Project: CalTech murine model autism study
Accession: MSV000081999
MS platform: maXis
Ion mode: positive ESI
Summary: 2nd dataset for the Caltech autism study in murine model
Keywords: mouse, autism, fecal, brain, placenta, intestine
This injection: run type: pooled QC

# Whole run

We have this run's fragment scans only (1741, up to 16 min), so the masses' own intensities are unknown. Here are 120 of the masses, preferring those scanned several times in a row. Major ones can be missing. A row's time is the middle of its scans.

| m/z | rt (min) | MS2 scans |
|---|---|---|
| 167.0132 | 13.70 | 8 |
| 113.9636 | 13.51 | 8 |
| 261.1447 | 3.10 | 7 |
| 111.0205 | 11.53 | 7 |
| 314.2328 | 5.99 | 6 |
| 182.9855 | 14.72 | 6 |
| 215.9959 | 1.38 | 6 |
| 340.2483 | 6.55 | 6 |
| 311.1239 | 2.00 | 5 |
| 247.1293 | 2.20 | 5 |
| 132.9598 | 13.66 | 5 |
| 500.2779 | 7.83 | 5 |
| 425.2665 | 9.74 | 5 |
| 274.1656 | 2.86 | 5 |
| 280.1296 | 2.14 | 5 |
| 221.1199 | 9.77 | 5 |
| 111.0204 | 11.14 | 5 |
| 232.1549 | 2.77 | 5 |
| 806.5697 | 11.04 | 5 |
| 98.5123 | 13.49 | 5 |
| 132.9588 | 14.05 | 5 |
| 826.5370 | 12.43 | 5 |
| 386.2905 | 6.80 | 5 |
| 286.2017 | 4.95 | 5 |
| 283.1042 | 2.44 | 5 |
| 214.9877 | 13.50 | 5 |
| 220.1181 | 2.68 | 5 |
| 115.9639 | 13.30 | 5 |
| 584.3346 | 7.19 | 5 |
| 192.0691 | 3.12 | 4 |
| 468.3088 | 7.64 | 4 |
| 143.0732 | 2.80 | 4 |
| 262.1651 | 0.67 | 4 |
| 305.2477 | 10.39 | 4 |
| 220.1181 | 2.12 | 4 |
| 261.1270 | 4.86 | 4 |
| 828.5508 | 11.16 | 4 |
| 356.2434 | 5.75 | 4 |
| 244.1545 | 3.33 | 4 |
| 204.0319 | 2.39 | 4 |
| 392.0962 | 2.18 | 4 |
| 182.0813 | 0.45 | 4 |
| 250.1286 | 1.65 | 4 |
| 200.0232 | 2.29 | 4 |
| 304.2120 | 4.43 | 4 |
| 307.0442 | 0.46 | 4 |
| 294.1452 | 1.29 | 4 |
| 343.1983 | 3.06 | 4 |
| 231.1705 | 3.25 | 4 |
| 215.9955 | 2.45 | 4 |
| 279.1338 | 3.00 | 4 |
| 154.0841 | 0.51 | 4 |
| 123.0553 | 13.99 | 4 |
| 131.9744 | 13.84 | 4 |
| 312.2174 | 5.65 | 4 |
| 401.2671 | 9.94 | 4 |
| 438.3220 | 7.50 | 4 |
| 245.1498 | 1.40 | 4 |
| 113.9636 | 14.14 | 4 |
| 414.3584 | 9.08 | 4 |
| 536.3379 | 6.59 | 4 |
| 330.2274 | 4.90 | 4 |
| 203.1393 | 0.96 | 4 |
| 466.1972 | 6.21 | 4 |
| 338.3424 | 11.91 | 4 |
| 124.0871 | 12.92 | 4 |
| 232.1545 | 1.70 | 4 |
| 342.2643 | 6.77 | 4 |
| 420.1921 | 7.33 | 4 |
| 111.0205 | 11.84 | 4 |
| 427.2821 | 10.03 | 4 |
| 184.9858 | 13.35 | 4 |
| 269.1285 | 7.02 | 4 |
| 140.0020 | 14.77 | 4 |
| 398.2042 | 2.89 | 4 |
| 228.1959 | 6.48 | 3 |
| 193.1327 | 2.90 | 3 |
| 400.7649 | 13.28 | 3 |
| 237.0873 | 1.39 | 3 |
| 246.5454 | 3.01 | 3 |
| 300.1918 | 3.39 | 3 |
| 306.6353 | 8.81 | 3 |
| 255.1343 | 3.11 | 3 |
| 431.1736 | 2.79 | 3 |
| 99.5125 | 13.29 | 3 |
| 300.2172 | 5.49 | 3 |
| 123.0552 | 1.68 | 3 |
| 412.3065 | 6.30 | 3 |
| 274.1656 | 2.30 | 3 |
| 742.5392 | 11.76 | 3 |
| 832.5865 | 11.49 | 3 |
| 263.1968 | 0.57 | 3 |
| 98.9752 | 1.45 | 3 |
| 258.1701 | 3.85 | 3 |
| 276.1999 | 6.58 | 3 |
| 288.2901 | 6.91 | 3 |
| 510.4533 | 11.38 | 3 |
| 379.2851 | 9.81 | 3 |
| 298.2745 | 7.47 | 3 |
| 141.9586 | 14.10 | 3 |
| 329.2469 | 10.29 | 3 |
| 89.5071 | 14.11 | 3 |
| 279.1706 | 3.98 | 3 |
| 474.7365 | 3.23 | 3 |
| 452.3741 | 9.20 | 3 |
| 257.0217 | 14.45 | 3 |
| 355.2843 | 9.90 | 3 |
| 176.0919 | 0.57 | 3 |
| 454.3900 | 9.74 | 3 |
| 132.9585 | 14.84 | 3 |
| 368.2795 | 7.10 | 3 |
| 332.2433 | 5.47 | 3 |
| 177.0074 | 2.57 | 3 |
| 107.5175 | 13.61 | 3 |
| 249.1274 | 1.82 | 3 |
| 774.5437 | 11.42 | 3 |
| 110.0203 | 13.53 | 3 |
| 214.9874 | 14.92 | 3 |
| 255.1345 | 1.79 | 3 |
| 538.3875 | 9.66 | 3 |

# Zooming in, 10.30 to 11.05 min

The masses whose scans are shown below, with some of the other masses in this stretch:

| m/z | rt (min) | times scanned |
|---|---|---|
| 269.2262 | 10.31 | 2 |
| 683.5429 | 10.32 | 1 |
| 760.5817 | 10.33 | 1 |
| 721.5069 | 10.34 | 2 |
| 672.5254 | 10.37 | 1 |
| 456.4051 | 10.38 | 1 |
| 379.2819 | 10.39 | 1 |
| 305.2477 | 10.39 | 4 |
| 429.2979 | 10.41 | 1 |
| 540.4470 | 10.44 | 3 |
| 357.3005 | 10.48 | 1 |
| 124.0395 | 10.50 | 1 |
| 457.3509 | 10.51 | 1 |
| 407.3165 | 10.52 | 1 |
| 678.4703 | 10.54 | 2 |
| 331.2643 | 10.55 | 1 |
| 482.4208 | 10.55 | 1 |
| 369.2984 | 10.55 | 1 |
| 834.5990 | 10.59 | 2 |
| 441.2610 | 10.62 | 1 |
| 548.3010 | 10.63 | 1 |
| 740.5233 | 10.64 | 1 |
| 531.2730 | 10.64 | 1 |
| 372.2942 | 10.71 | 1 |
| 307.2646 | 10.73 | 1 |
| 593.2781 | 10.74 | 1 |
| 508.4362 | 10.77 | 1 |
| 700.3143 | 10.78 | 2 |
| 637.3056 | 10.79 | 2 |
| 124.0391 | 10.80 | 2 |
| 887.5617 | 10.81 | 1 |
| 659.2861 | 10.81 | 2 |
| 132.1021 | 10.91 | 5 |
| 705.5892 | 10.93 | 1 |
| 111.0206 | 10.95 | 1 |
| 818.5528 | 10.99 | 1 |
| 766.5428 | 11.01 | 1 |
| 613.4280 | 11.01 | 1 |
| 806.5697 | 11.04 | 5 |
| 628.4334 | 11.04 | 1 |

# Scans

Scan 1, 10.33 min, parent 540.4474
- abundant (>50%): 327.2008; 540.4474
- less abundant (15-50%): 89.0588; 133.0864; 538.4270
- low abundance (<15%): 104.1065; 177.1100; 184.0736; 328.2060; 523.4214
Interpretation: Likely formula C28H58O8 ([M+NH4]+, ion C28H62NO8+). Class: Organooxygen compounds.
Possible structures for C28H58O8 [M+NH4]+ (probability):
- CCCCCCCCCCCCCCOCCOCCOCCOCCOCCOCCOCCO: 0.39
- other: 0.61
Peak assignments:
- 327.2008 = C14H31O8+
- 523.4214 = C28H59O8+ (loss of NH3)
- 540.4474 = C28H62NO8+ (precursor)

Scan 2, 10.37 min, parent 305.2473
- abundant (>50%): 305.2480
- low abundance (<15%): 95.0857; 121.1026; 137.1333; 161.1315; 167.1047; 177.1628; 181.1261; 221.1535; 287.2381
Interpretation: Composition C20H33O2+; not identified further.

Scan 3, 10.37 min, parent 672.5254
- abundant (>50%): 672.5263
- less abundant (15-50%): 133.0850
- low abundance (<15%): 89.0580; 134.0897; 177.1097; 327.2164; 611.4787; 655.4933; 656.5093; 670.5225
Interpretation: Best ion formula, uncertain: C34H74NO11+. The call may need more than this one scan.

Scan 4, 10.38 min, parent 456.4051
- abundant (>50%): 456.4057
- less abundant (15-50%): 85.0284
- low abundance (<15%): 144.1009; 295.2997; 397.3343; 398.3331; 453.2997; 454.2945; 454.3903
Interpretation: CAR 20:0, C27H53NO4, [M+H]+; acylcarnitine by its class-specific fragments.
Peak assignments:
- 85.0284 = C4H5O2+
- 456.4057 = C27H54NO4+ (precursor)

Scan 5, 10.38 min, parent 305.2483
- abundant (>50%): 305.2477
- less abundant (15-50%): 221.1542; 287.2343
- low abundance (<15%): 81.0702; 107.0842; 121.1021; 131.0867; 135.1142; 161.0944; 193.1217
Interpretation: Composition C20H33O2+; not identified further.

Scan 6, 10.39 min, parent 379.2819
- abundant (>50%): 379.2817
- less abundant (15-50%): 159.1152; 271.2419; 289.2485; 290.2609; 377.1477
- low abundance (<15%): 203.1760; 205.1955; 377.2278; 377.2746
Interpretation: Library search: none. No formula scored well.

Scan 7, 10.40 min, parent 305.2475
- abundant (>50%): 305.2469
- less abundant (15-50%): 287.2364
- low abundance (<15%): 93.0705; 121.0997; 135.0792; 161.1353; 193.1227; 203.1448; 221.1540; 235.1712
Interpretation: Composition C20H33O2+; not identified further.

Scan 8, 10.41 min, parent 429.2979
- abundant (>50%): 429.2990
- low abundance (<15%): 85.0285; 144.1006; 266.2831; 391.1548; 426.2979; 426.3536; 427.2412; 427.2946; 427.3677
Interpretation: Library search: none. No formula scored well. Low-mass fragments fit 85.0285 C4H5O2+.

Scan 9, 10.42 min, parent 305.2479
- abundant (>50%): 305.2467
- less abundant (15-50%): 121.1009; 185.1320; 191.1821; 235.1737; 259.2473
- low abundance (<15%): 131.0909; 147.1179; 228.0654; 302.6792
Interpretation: Composition C20H33O2+; not identified further.

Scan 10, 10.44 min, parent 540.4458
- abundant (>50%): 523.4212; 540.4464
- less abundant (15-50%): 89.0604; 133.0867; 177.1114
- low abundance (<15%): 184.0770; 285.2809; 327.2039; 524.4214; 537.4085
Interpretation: Best ion formula, uncertain: C28H62NO8+. A better scan would help confirm this.
Possible structures for C28H58O8 [M+NH4]+ (probability):
- CCCCCCCCCCCCCCOCCOCCOCCOCCOCCOCCOCCO: 0.25
- other: 0.75
Peak assignments:
- 523.4212 = C28H59O8+ (loss of NH3)
- 540.4464 = C28H62NO8+ (precursor)

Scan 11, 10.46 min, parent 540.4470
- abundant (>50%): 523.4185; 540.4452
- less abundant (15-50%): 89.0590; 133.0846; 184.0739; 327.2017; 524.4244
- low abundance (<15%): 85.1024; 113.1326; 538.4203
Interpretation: Likely formula C28H58O8 ([M+NH4]+, ion C28H62NO8+). Class: Organooxygen compounds.
Possible structures for C28H58O8 [M+NH4]+ (probability):
- CCCCCCCCCCCCCCOCCOCCOCCOCCOCCOCCOCCO: 0.39
- other: 0.61
Peak assignments:
- 113.1326 = C8H17+
- 327.2017 = C14H31O8+
- 523.4185 = C28H59O8+ (loss of NH3)
- 540.4452 = C28H62NO8+ (precursor)

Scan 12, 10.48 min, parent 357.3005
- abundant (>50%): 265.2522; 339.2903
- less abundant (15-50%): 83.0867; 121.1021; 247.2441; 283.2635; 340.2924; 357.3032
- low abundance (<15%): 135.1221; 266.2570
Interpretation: Likely formula C21H40O4 ([M+H]+, ion C21H41O4+). A better scan would help confirm this.
Peak assignments:
- 121.1021 = C9H13+
- 265.2522 = C18H33O+ (loss of C3H8O3)
- 283.2635 = C18H35O2+ (loss of C3H6O2)
- 339.2903 = C21H39O3+ (loss of H2O)
- 357.3032 = C21H41O4+ (precursor)

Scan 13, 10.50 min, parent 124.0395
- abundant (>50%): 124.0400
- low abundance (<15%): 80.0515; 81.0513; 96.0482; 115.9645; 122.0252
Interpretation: Composition C6H6NO2+; not identified further.

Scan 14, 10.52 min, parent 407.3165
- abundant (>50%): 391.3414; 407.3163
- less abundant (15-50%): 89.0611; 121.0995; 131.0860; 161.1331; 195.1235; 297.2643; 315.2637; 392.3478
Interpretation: Best ion formula, uncertain: C25H43O4+. Some main peaks are unassigned, so the spectrum may be mixed.

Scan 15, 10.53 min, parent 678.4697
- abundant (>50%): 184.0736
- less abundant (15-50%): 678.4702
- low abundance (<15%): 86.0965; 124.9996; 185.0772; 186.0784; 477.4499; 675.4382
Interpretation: Likely the lipid PC 27:1;O (C35H68NO9P, [M+H]+).
Peak assignments:
- 184.0736 = C5H15NO4P+
- 678.4702 = C35H69NO9P+ (precursor)

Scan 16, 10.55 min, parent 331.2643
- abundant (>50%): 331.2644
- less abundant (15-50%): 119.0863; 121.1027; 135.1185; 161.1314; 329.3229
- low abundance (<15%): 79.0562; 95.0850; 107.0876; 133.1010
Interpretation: Composition C22H35O2+; not identified further.

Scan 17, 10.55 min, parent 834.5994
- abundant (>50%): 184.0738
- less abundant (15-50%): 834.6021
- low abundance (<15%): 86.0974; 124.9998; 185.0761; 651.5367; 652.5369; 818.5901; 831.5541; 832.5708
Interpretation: phosphatidylcholine; PC 40:6; C48H84NO8P; [M+H]+.
Peak assignments:
- 124.9998 = C2H6O4P+
- 184.0738 = C5H15NO4P+
- 834.6021 = C48H85NO8P+ (precursor)

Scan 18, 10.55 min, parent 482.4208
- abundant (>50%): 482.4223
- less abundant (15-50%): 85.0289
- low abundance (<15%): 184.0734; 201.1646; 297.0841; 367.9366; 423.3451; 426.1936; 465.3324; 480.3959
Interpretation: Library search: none. Ranked ion formulas (unconfirmed): C29H56NO4+, score 0.17. Low-mass fragments fit 85.0289 C4H5O2+.

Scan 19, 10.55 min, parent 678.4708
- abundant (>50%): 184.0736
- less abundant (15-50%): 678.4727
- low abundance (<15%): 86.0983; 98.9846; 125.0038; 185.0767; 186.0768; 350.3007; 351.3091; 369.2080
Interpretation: Likely formula C35H68NO9P ([M+H]+, ion C35H69NO9P+). Class: Glycerophospholipids. A better scan would help confirm this.
Peak assignments:
- 184.0736 = C5H15NO4P+
- 678.4727 = C35H69NO9P+ (precursor)

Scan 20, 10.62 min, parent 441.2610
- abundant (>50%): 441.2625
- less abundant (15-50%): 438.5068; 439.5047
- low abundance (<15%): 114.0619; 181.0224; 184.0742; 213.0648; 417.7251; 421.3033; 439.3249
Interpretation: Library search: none. No formula scored well.

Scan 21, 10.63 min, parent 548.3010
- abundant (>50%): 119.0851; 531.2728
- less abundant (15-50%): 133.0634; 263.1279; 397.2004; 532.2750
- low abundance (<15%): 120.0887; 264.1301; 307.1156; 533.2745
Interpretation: Likely formula C33H38O6 ([M+NH4]+, ion C33H42NO6+).
Peak assignments:
- 119.0851 = C9H11+
- 263.1279 = C15H19O4+
- 397.2004 = C24H29O5+
- 531.2728 = C33H39O6+ (loss of NH3)

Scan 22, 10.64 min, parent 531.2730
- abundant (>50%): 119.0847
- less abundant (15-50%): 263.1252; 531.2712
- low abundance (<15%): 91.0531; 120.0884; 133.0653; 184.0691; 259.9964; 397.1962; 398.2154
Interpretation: Comes out with scan 21, and the two masses fit one molecule, C33H38O6, as [M+NH4]+ there and [M+H]+ here. That would make the ion C33H39O6+.
Peak assignments:
- 119.0847 = C9H11+
- 133.0653 = C9H9O+
- 397.1962 = C31H25+
- 531.2712 = C33H39O6+ (precursor)

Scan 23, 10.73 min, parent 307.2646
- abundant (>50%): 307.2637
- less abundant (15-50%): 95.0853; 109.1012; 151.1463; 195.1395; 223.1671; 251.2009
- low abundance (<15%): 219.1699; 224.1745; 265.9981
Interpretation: Best ion formula, uncertain: C20H35O2+. A better scan would help confirm this.

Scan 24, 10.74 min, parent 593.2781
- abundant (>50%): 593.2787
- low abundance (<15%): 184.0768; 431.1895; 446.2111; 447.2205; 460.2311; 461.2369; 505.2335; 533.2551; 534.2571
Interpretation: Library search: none. No formula scored well. Precursor loses C2H4O2 to 533.2551, C5H8O4 to 461.2369, C6H10O4 to 447.2205.

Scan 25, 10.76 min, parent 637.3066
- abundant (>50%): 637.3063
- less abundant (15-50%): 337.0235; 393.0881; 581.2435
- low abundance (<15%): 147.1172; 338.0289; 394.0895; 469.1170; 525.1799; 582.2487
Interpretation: Best ion formula, uncertain: C33H51O8P2+.
Possible structures for C33H50O8P2 [M+H]+ (probability):
- CC(C)(C)c1ccc(OP2(=O)OCC3(CO2)COP(=O)(Oc2ccc(C(C)(C)C)cc2C(C)(C)C)OC3)c(C(C)(C)C)c1: 0.29
- other: 0.71
Peak assignments:
- 147.1172 = C11H15+
- 337.0235 = C11H15O8P2+
- 393.0881 = C15H23O8P2+
- 469.1170 = C21H27O8P2+
- 525.1799 = C25H35O8P2+
- 581.2435 = C29H43O8P2+ (loss of C4H8)
- 637.3063 = C33H51O8P2+ (precursor)

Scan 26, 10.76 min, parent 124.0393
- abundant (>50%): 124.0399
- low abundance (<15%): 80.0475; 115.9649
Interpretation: Composition C6H6NO2+; not identified further. A better scan would help confirm this.

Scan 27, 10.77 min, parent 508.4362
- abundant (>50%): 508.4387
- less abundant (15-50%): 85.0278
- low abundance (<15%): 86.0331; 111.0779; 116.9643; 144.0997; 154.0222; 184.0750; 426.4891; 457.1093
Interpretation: Best ion formula, uncertain: C31H58NO4+.

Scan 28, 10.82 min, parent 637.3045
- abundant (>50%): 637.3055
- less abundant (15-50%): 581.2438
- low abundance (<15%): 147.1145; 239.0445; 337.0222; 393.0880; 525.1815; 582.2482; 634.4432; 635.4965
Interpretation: Best ion formula, uncertain: C23H46N6NaO13+. A better scan would help confirm this.

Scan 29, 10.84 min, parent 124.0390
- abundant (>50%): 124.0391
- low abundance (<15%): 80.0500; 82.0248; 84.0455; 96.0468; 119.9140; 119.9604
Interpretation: Best ion formula, uncertain: C6H6NO2+. A better scan would help confirm this.

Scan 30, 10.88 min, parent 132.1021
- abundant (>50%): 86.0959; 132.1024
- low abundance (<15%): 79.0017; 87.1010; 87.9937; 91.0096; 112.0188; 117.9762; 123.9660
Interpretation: Tentatively Leucine, CC(C)CC(N)C(=O)O or a related isomer (C6H13NO2, [M+H]+). Class: Carboxylic acids and derivatives. A better scan would help confirm this.
Peak assignments:
- 86.0959 = C5H12N+ (loss of CH2O2)
- 132.1024 = C6H14NO2+ (precursor)

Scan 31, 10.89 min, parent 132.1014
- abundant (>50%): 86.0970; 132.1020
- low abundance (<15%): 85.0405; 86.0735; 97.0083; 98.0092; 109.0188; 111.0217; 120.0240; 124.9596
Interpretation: Tentatively Leucine, CC(C)CC(N)C(=O)O or a related isomer (C6H13NO2, [M+H]+). Class: Carboxylic acids and derivatives. A better scan would help confirm this.
Peak assignments:
- 86.0970 = C5H12N+ (loss of CH2O2)
- 132.1020 = C6H14NO2+ (precursor)

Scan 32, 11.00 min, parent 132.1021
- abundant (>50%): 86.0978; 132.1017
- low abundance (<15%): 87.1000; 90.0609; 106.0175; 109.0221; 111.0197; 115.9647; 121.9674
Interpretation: Composition C6H14NO2+; not identified further. A better scan would help confirm this.

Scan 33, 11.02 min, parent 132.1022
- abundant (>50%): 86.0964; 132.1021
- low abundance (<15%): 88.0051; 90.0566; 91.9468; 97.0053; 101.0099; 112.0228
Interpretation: Likely formula C6H13NO2 ([M+H]+, ion C6H14NO2+). Class: Carboxylic acids and derivatives.
Possible structures for C6H13NO2 [M+H]+ (probability):
- Leucine, CC(C)CC(N)C(=O)O: 0.07
- Isoleucine, CCC(C)C(N)C(=O)O: 0.06
- Norleucine, CCCCC(N)C(=O)O: 0.04
- other: 0.83
Peak assignments:
- 86.0964 = C5H12N+ (loss of CH2O2)
- 132.1021 = C6H14NO2+ (precursor)

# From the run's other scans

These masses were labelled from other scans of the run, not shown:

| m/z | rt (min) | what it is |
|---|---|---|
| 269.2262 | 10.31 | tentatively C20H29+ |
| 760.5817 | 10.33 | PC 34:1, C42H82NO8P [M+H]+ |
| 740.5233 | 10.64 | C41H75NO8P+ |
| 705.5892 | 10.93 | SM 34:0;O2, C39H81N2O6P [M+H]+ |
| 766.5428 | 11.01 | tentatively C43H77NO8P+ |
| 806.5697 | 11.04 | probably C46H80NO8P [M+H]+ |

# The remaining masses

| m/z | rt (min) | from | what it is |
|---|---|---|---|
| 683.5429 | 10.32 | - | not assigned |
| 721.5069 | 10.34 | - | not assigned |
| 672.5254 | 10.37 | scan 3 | tentatively C34H74NO11+ |
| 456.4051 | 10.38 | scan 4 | CAR 20:0, C27H53NO4 [M+H]+ |
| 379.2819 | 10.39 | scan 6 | not assigned |
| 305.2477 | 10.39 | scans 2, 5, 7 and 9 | probably C20H33O2+ |
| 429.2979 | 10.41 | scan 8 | not assigned |
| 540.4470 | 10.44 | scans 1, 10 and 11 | probably C28H58O8 [M+NH4]+ |
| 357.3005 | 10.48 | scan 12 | probably C21H40O4 [M+H]+ |
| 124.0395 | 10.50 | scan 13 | probably C6H6NO2+ |
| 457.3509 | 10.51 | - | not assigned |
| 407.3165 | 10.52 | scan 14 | tentatively C25H43O4+ (the spectrum may be mixed) |
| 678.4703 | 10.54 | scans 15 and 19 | likely PC 27:1;O, C35H68NO9P [M+H]+ |
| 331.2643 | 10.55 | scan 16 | probably C22H35O2+ |
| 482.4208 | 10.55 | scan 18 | not assigned |
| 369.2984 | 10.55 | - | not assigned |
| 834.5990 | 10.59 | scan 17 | PC 40:6, C48H84NO8P [M+H]+ |
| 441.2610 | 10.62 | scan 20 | not assigned |
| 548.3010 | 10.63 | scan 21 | probably C33H38O6 [M+NH4]+ |
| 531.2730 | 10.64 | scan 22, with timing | probably [M+H]+ of the molecule that gives 548.3010 (C33H38O6) |
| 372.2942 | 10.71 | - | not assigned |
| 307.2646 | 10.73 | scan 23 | tentatively C20H35O2+ |
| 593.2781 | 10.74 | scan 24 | not assigned |
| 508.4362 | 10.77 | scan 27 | tentatively C31H58NO4+ |
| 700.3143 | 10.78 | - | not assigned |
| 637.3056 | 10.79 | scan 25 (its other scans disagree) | tentatively C33H51O8P2+ |
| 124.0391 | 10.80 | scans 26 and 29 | probably C6H6NO2+ |
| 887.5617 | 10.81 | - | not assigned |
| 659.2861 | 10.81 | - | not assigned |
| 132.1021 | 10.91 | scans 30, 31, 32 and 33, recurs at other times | tentatively Leucine or an isomer, C6H13NO2 [M+H]+ (perhaps background, or a peak's tail) |
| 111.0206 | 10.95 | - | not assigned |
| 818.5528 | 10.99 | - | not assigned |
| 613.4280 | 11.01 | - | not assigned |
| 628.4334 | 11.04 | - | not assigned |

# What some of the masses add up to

- At 10.63 min, 2 masses probably come from one molecule, C33H38O6: 548.3010 [M+NH4]+ and 531.2730 [M+H]+.